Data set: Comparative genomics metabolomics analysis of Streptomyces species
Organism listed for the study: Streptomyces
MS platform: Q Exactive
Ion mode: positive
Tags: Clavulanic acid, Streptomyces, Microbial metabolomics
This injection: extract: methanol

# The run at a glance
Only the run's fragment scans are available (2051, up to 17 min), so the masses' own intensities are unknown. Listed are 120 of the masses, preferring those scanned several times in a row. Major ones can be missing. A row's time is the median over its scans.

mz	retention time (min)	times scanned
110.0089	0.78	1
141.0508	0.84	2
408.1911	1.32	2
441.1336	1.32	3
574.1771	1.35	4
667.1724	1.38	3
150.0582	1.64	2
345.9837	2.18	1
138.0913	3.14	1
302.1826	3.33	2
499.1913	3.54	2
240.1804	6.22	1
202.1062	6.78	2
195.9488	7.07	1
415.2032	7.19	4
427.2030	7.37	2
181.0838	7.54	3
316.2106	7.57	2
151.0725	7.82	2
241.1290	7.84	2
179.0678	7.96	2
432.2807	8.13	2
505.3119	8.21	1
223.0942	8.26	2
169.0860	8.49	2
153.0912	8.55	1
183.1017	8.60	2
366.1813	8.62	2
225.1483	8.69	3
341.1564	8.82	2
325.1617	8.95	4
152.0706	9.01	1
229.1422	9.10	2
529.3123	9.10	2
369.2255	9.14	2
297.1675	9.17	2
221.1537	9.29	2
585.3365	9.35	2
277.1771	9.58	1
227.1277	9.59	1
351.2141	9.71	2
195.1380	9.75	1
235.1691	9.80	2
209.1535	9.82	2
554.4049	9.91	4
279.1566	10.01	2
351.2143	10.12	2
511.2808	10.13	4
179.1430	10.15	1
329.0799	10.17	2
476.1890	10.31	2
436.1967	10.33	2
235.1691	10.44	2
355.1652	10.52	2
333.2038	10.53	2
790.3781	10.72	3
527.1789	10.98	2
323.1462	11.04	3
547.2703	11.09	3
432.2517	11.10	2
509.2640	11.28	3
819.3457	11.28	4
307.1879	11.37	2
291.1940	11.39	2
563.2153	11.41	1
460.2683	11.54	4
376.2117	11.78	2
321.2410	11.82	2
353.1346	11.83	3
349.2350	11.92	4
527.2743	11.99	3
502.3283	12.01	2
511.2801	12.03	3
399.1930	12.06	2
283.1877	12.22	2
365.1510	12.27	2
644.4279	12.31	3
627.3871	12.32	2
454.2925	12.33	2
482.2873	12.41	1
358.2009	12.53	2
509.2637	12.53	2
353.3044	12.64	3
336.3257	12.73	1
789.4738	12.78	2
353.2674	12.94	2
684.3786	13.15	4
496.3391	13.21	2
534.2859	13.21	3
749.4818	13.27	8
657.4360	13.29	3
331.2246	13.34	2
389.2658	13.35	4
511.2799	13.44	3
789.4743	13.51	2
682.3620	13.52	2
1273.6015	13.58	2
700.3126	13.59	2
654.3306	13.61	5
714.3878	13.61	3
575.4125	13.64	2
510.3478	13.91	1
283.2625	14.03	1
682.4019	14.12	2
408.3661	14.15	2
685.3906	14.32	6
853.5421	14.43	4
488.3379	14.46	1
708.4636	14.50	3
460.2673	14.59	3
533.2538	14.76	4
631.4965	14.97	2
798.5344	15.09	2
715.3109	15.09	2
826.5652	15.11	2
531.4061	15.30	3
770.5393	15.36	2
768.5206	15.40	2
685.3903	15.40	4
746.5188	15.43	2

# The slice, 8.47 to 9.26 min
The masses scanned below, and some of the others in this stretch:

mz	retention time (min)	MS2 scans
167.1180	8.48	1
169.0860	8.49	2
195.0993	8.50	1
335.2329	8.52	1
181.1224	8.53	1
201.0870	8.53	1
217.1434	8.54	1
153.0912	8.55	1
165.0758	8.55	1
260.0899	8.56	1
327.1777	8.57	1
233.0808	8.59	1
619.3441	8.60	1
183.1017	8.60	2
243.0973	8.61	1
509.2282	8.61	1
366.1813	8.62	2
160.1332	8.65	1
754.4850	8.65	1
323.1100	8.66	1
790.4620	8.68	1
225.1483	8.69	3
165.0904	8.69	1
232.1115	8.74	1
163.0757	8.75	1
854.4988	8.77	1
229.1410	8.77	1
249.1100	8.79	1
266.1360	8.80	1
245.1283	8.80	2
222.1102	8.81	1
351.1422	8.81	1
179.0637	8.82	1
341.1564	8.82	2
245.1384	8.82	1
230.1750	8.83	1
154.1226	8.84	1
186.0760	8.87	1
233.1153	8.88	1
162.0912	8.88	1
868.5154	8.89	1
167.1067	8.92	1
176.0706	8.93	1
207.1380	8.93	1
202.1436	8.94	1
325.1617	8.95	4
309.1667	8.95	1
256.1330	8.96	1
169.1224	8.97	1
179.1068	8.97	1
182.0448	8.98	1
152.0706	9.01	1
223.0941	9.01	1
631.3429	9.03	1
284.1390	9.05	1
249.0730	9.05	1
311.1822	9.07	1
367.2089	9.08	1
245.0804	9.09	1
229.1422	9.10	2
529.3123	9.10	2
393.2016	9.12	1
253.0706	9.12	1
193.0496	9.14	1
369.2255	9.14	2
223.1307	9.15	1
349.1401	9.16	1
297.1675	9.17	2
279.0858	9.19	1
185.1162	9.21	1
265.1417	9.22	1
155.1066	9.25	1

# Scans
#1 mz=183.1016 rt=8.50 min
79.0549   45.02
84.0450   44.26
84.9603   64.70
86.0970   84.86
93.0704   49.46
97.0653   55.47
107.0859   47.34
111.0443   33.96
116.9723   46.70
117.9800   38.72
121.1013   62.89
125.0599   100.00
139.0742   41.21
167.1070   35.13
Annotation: By mass alone: 125.0599 C7H9O2+, 121.1013 C9H13+, 111.0443 C6H7O2+, 107.0859 C8H11+, 97.0653 C6H9O+, 93.0704 C7H9+, 79.0549 C6H7+. Formula: undetermined. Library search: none.

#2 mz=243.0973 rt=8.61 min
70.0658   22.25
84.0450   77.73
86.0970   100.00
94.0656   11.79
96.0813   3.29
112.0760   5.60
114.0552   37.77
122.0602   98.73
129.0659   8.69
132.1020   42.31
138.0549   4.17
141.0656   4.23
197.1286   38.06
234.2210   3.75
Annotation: Ion formula C10H15N2O5+; adduct and structure open. (p = 0.99).
Annotated peaks:
- m/z 70.0658 C4H8N+
- m/z 84.0450 C4H6NO+
- m/z 86.0970 C5H12N+
- m/z 94.0656 C6H8N+
- m/z 112.0760 C6H10NO+
- m/z 114.0552 C5H8NO2+
- m/z 122.0602 C7H8NO+
- m/z 129.0659 C5H9N2O2+
- m/z 138.0549 C7H8NO2+
- m/z 141.0656 C6H9N2O2+

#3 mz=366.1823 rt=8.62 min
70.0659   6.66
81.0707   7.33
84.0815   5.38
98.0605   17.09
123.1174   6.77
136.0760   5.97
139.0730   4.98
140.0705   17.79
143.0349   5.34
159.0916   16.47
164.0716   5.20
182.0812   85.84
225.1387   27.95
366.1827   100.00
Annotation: By mass alone: 159.0916 C10H11N2+, 136.0760 C8H10NO+, 123.1174 C9H15+, 98.0605 C5H8NO+, 84.0815 C5H10N+, 81.0707 C6H9+. Tentative formulas, best first: C21H24N3O3+ 0.31. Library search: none.

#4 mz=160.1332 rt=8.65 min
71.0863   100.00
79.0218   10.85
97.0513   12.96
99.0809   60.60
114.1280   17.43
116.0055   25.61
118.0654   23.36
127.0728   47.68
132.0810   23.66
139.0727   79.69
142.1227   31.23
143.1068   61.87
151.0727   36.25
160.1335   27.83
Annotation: Ion formula C8H18NO2+; adduct and structure open. (p = 1.00).
Annotated peaks:
- m/z 71.0863 C5H11+
- m/z 99.0809 C6H11O+
- m/z 114.1280 C7H16N+
- m/z 142.1227 C8H16NO+
- m/z 143.1068 C8H15O2+
- m/z 160.1335 C8H18NO2+ (precursor)

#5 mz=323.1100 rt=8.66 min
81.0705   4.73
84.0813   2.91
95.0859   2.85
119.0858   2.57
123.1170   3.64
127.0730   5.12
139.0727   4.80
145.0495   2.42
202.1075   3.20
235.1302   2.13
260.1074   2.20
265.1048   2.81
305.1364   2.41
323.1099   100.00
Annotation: By mass alone: 123.1170 C9H15+, 119.0858 C9H11+, 95.0859 C7H11+, 84.0813 C5H10N+, 81.0705 C6H9+. Formula: undetermined. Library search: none.

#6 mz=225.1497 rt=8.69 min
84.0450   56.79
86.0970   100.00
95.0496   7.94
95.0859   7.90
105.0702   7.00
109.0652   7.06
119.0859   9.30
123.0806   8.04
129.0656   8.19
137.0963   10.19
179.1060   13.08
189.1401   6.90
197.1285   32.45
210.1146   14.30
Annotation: By mass alone: 137.0963 C9H13O+, 123.0806 C8H11O+, 119.0859 C9H11+, 109.0652 C7H9O+, 105.0702 C8H9+, 95.0859 C7H11+, 95.0496 C6H7O+, 86.0970 C5H12N+. Formula: undetermined. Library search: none.

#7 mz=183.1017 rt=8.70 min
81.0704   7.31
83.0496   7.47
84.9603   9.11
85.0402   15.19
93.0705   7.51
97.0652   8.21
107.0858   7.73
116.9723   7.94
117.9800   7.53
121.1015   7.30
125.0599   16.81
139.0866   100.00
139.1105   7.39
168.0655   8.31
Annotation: C10H15O3+; most likely C10H14O3 as [M+H]+. No structure assigned. Much of the strong signal is not assigned to this ion.

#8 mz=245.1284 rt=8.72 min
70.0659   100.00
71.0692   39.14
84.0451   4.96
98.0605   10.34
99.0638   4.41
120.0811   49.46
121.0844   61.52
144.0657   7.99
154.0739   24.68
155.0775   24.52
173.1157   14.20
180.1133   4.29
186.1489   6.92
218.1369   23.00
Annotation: [M+H]+ of C14H16N2O2; probably cyclo(L-Phe-D-Pro), O=C1NC(Cc2ccccc2)C(=O)N2CCCC12 or a near isomer. (p = 0.86). Likely class: Carboxylic acids and derivatives.
Annotated peaks:
- m/z 70.0659 C4H8N+
- m/z 84.0451 C4H6NO+
- m/z 98.0605 C5H8NO+
- m/z 120.0811 C8H10N+
- m/z 154.0739 C7H10N2O2+•

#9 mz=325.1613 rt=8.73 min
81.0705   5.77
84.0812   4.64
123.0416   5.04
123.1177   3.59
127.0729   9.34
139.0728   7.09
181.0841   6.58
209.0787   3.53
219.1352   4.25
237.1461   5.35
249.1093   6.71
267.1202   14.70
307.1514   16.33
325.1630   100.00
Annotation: Mass differences fit H2O to 307.1514. By mass alone: 123.1177 C9H15+, 84.0812 C5H10N+, 81.0705 C6H9+. Formula: undetermined. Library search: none.

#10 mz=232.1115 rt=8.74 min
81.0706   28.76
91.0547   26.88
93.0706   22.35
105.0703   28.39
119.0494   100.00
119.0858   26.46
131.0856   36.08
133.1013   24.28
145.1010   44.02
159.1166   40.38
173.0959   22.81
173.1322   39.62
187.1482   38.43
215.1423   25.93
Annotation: By mass alone: 131.0856 C10H11+, 105.0703 C8H9+, 93.0706 C7H9+, 91.0547 C7H7+, 81.0706 C6H9+. Formula: undetermined. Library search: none.

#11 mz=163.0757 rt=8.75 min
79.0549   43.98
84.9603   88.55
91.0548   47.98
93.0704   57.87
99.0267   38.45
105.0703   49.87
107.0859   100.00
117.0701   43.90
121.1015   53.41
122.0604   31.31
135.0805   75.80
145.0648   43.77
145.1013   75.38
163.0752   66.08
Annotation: Ion formula C10H11O2+; adduct and structure open. (p = 1.00).
Annotated peaks:
- m/z 79.0549 C6H7+
- m/z 91.0548 C7H7+
- m/z 93.0704 C7H9+
- m/z 105.0703 C8H9+
- m/z 107.0859 C8H11+
- m/z 117.0701 C9H9+
- m/z 135.0805 C9H11O+
- m/z 145.0648 C10H9O+
- m/z 163.0752 C10H11O2+ (precursor)

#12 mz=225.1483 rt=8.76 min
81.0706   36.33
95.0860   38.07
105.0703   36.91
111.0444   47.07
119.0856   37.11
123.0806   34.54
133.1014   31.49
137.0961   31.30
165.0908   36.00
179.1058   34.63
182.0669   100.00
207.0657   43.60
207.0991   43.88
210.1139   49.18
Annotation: Mass differences fit C2H6O to 179.1058. By mass alone: 137.0961 C9H13O+, 133.1014 C10H13+, 123.0806 C8H11O+, 119.0856 C9H11+, 111.0444 C6H7O2+, 105.0703 C8H9+, 95.0860 C7H11+, 81.0706 C6H9+. Formula: undetermined. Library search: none.

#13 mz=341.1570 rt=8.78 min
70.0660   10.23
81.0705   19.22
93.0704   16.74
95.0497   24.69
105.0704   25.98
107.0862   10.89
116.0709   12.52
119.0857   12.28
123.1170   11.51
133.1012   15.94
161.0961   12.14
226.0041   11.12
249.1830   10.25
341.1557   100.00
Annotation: By mass alone: 133.1012 C10H13+, 123.1170 C9H15+, 119.0857 C9H11+, 116.0709 C5H10NO2+, 107.0862 C8H11+, 105.0704 C8H9+, 95.0497 C6H7O+, 93.0704 C7H9+, 81.0705 C6H9+. Formula: undetermined. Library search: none.

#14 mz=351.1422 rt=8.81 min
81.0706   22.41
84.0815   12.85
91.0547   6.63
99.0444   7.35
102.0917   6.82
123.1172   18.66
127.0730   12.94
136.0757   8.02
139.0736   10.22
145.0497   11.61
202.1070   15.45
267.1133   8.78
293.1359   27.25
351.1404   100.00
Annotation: By mass alone: 136.0757 C8H10NO+, 123.1172 C9H15+, 102.0917 C5H12NO+, 99.0444 C5H7O2+, 91.0547 C7H7+, 84.0815 C5H10N+, 81.0706 C6H9+. Formula: undetermined. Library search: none.

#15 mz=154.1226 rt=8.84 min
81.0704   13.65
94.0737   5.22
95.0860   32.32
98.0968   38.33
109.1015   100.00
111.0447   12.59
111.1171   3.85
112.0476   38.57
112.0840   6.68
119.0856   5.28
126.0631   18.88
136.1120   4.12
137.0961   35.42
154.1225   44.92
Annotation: C9H16NO+; most likely C9H15NO as [M+H]+. No structure assigned. (p = 0.80).
Annotated peaks:
- m/z 81.0704 C6H9+
- m/z 95.0860 C7H11+
- m/z 98.0968 C6H12N+
- m/z 109.1015 C8H13+
- m/z 119.0856 C9H11+
- m/z 136.1120 C9H14N+
- m/z 137.0961 C9H13O+
- m/z 154.1225 C9H16NO+ (precursor)

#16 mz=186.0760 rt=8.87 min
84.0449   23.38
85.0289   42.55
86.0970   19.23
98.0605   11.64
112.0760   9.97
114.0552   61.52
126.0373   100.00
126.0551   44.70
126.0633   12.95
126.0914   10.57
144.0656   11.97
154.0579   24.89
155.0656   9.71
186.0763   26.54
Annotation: Ion formula C8H12NO4+; adduct and structure open. (p = 0.99).
Annotated peaks:
- m/z 84.0449 C4H6NO+
- m/z 85.0289 C4H5O2+
- m/z 86.0970 C5H12N+
- m/z 98.0605 C5H8NO+
- m/z 112.0760 C6H10NO+
- m/z 114.0552 C5H8NO2+
- m/z 126.0551 C6H8NO2+
- m/z 144.0656 C6H10NO3+
- m/z 186.0763 C8H12NO4+ (precursor)

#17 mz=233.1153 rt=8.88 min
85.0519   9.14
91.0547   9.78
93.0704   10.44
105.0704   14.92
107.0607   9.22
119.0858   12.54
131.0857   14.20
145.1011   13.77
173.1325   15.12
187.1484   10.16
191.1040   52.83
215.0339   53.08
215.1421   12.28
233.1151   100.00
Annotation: By mass alone: 173.1325 C13H17+, 145.1011 C11H13+, 119.0858 C9H11+, 105.0704 C8H9+, 93.0704 C7H9+, 91.0547 C7H7+. Formula: undetermined. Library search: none.

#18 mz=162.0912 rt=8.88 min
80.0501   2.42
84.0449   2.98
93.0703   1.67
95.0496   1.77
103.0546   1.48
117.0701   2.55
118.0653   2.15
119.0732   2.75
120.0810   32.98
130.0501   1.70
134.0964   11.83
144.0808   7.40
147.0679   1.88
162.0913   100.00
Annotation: Ion formula C10H12NO+; adduct and structure open. (p = 1.00).
Annotated peaks:
- m/z 80.0501 C5H6N+
- m/z 84.0449 C4H6NO+
- m/z 93.0703 C7H9+
- m/z 95.0496 C6H7O+
- m/z 103.0546 C8H7+
- m/z 117.0701 C9H9+
- m/z 118.0653 C8H8N+
- m/z 120.0810 C8H10N+
- m/z 134.0964 C9H12N+
- m/z 144.0808 C10H10N+
- m/z 162.0913 C10H12NO+ (precursor)

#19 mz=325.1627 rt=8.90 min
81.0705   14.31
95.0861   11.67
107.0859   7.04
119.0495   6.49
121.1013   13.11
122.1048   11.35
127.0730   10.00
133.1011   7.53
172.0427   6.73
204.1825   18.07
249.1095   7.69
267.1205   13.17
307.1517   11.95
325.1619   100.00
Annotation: By mass alone: 133.1011 C10H13+, 121.1013 C9H13+, 107.0859 C8H11+, 95.0861 C7H11+, 81.0705 C6H9+. Formula: undetermined. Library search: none.

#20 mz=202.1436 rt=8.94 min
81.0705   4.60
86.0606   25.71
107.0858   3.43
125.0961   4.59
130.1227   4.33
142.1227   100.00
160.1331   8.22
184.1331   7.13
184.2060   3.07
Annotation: C10H20NO3+; most likely C10H19NO3 as [M+H]+. No structure assigned. (p = 0.86).
Annotated peaks:
- m/z 81.0705 C6H9+
- m/z 86.0606 C4H8NO+
- m/z 125.0961 C8H13O+
- m/z 130.1227 C7H16NO+
- m/z 142.1227 C8H16NO+
- m/z 160.1331 C8H18NO2+
- m/z 184.1331 C10H18NO2+

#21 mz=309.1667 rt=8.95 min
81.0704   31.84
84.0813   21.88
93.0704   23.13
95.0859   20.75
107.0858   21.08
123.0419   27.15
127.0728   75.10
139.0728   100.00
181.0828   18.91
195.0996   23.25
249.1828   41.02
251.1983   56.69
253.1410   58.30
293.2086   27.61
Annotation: By mass alone: 107.0858 C8H11+, 95.0859 C7H11+, 93.0704 C7H9+, 84.0813 C5H10N+, 81.0704 C6H9+. Formula: undetermined. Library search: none.

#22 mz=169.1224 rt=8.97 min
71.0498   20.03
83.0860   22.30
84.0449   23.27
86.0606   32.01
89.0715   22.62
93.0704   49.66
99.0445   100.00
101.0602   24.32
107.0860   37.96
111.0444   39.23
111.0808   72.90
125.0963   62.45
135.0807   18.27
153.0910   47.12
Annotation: C10H17O2+; most likely C10H16O2 as [M+H]+. No structure assigned. (p = 0.93).
Annotated peaks:
- m/z 71.0498 C4H7O+
- m/z 83.0860 C6H11+
- m/z 93.0704 C7H9+
- m/z 99.0445 C5H7O2+
- m/z 101.0602 C5H9O2+
- m/z 107.0860 C8H11+
- m/z 111.0444 C6H7O2+
- m/z 111.0808 C7H11O+
- m/z 125.0963 C8H13O+
- m/z 135.0807 C9H11O+
- m/z 153.0910 C9H13O2+

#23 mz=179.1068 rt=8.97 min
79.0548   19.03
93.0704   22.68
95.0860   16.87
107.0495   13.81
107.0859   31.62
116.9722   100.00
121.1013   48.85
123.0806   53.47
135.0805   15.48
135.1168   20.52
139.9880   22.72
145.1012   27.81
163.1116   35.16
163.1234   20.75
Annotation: Mass differences fit CO2 to 135.1168. By mass alone: 145.1012 C11H13+, 135.1168 C10H15+, 135.0805 C9H11O+, 123.0806 C8H11O+, 121.1013 C9H13+, 107.0859 C8H11+, 107.0495 C7H7O+, 95.0860 C7H11+, 93.0704 C7H9+, 79.0548 C6H7+. Formula: undetermined. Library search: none.

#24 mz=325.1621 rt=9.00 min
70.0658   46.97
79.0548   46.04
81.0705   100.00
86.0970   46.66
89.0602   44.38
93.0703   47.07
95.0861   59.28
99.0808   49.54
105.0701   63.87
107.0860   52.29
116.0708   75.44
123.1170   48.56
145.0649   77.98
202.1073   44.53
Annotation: By mass alone: 123.1170 C9H15+, 116.0708 C5H10NO2+, 107.0860 C8H11+, 105.0701 C8H9+, 99.0808 C6H11O+, 95.0861 C7H11+, 93.0703 C7H9+, 89.0602 C4H9O2+, 86.0970 C5H12N+, 81.0705 C6H9+, 79.0548 C6H7+, 70.0658 C4H8N+. Formula: undetermined. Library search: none.

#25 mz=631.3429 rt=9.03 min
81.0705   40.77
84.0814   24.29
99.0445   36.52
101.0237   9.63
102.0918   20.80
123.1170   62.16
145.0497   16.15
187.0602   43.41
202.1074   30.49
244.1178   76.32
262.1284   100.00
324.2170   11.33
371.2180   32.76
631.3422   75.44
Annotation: By mass alone: 123.1170 C9H15+, 102.0918 C5H12NO+, 101.0237 C4H5O3+, 99.0445 C5H7O2+, 84.0814 C5H10N+, 81.0705 C6H9+. Tentative formulas, best first: C30H51N2O12+ 0.33. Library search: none.

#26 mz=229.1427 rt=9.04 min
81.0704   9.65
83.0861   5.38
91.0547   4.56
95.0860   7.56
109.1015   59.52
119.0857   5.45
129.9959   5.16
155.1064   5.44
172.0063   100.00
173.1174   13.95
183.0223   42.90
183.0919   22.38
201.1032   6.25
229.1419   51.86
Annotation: By mass alone: 173.1174 C9H17O3+, 109.1015 C8H13+, 95.0860 C7H11+, 83.0861 C6H11+, 81.0704 C6H9+. Formula: undetermined. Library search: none.

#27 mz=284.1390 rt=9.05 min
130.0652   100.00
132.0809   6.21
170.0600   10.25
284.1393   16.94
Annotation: cyclo(L-Trp-L-Pro), C16H17N3O2, [M+H]+, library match (level 2). SMILES O=C1NC(Cc2c[nH]c3ccccc23)C(=O)N2CCCC12. Class: Organic acids and derivatives > Carboxylic acids and derivatives.
Annotated peaks:
- m/z 130.0652 C9H8N+ indolylmethyl (quinolinium)
- m/z 132.0809 C9H10N+ (piece *Cc1c[nH]c2ccccc12)
- m/z 170.0600 C11H8NO+
- m/z 284.1393 C16H18N3O2+ (precursor)

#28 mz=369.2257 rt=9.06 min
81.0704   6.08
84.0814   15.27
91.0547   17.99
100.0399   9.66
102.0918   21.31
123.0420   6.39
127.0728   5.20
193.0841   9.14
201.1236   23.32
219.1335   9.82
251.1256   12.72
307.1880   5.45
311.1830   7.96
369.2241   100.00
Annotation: By mass alone: 102.0918 C5H12NO+, 100.0399 C4H6NO2+, 91.0547 C7H7+, 84.0814 C5H10N+, 81.0704 C6H9+. Formula: undetermined. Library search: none.

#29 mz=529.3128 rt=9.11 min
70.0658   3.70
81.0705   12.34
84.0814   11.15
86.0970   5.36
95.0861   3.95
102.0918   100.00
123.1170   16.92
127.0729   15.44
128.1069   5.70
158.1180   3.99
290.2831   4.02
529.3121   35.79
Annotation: By mass alone: 128.1069 C7H14NO+, 123.1170 C9H15+, 102.0918 C5H12NO+, 86.0970 C5H12N+, 84.0814 C5H10N+, 81.0705 C6H9+. Formula: undetermined. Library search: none.

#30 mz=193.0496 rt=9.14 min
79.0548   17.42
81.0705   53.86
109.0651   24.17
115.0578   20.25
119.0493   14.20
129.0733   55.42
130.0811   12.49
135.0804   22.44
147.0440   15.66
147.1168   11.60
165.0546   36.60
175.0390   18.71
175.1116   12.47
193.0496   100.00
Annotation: Ion formula C10H9O4+; adduct and structure open.

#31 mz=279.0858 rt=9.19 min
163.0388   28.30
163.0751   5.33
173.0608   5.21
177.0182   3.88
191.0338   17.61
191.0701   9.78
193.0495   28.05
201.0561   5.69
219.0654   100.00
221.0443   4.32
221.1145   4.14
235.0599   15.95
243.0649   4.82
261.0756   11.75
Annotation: [M+H]+ of C14H14O6; a weak lead is Citreoisocoumarin, CC(=O)CC(O)Cc1cc2cc(O)cc(O)c2c(=O)o1 or something close to it. (p = 0.52). Likely class: Isocoumarins and derivatives.
Annotated peaks:
- m/z 163.0388 C9H7O3+
- m/z 163.0751 C10H11O2+
- m/z 173.0608 C11H9O2+
- m/z 191.0338 C10H7O4+
- m/z 191.0701 C11H11O3+
- m/z 193.0495 C10H9O4+
- m/z 219.0654 C12H11O4+
- m/z 221.0443 C11H9O5+
- m/z 235.0599 C12H11O5+
- m/z 243.0649 C14H11O4+
- m/z 261.0756 C14H13O5+
Chance of each structure for C14H14O6 [M+H]+:
- Citreoisocoumarin, CC(=O)CC(O)Cc1cc2cc(O)cc(O)c2c(=O)o1 35%
- not listed 65%

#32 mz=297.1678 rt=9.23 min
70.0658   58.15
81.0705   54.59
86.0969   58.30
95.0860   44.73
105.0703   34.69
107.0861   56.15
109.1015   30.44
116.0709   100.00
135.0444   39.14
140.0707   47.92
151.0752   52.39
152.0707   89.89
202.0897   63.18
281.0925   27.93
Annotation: By mass alone: 116.0709 C5H10NO2+, 109.1015 C8H13+, 107.0861 C8H11+, 105.0703 C8H9+, 95.0860 C7H11+, 86.0969 C5H12N+, 81.0705 C6H9+, 70.0658 C4H8N+. Formula: undetermined. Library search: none.

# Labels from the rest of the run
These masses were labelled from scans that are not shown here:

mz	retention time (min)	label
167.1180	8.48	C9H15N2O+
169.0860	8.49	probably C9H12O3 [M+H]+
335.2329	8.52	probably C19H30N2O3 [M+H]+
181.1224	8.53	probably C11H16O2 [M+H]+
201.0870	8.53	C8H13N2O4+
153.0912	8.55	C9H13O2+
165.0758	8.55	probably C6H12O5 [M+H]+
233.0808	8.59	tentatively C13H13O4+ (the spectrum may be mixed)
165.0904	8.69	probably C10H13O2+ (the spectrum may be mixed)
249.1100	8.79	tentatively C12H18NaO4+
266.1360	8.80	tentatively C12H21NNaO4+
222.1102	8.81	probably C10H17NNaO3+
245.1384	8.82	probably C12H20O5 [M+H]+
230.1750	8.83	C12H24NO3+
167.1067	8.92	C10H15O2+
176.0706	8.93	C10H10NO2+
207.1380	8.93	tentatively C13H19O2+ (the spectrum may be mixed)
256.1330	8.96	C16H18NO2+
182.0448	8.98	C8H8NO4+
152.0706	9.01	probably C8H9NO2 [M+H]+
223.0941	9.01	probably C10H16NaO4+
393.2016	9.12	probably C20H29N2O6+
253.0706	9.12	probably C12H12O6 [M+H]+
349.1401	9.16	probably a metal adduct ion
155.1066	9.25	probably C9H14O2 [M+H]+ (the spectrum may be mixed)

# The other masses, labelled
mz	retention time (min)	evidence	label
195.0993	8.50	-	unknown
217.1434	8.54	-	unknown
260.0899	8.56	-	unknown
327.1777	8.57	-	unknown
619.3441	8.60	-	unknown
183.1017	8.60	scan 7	probably C10H14O3 [M+H]+ (the spectrum may be mixed)
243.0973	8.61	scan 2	C10H15N2O5+
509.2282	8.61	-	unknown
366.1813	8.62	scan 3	unknown
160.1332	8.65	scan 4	C8H18NO2+
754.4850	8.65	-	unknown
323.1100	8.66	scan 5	unknown
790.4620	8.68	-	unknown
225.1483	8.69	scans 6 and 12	unknown
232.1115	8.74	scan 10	unknown
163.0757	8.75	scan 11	C10H11O2+
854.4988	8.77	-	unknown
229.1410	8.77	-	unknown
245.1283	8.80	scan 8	likely cyclo(L-Phe-D-Pro) or an isomer, C14H16N2O2 [M+H]+
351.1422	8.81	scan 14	unknown
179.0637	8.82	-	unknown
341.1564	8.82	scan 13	unknown
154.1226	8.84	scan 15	probably C9H15NO [M+H]+
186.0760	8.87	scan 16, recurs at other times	C8H12NO4+ (perhaps background, or a peak's tail)
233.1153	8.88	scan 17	unknown
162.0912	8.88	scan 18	C10H12NO+
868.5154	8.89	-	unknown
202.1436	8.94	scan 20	probably C10H19NO3 [M+H]+
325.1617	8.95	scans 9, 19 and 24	unknown
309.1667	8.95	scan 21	unknown
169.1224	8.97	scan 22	probably C10H16O2 [M+H]+
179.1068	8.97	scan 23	unknown
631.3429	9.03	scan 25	unknown
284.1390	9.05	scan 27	putatively cyclo(L-Trp-L-Pro), C16H17N3O2 [M+H]+
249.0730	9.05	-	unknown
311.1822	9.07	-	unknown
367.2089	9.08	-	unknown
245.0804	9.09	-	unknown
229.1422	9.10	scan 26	unknown
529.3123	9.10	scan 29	unknown
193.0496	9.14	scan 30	probably C10H9O4+
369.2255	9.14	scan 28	unknown
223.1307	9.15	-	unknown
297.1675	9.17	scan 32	unknown
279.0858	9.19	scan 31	tentatively Citreoisocoumarin or an isomer, C14H14O6 [M+H]+
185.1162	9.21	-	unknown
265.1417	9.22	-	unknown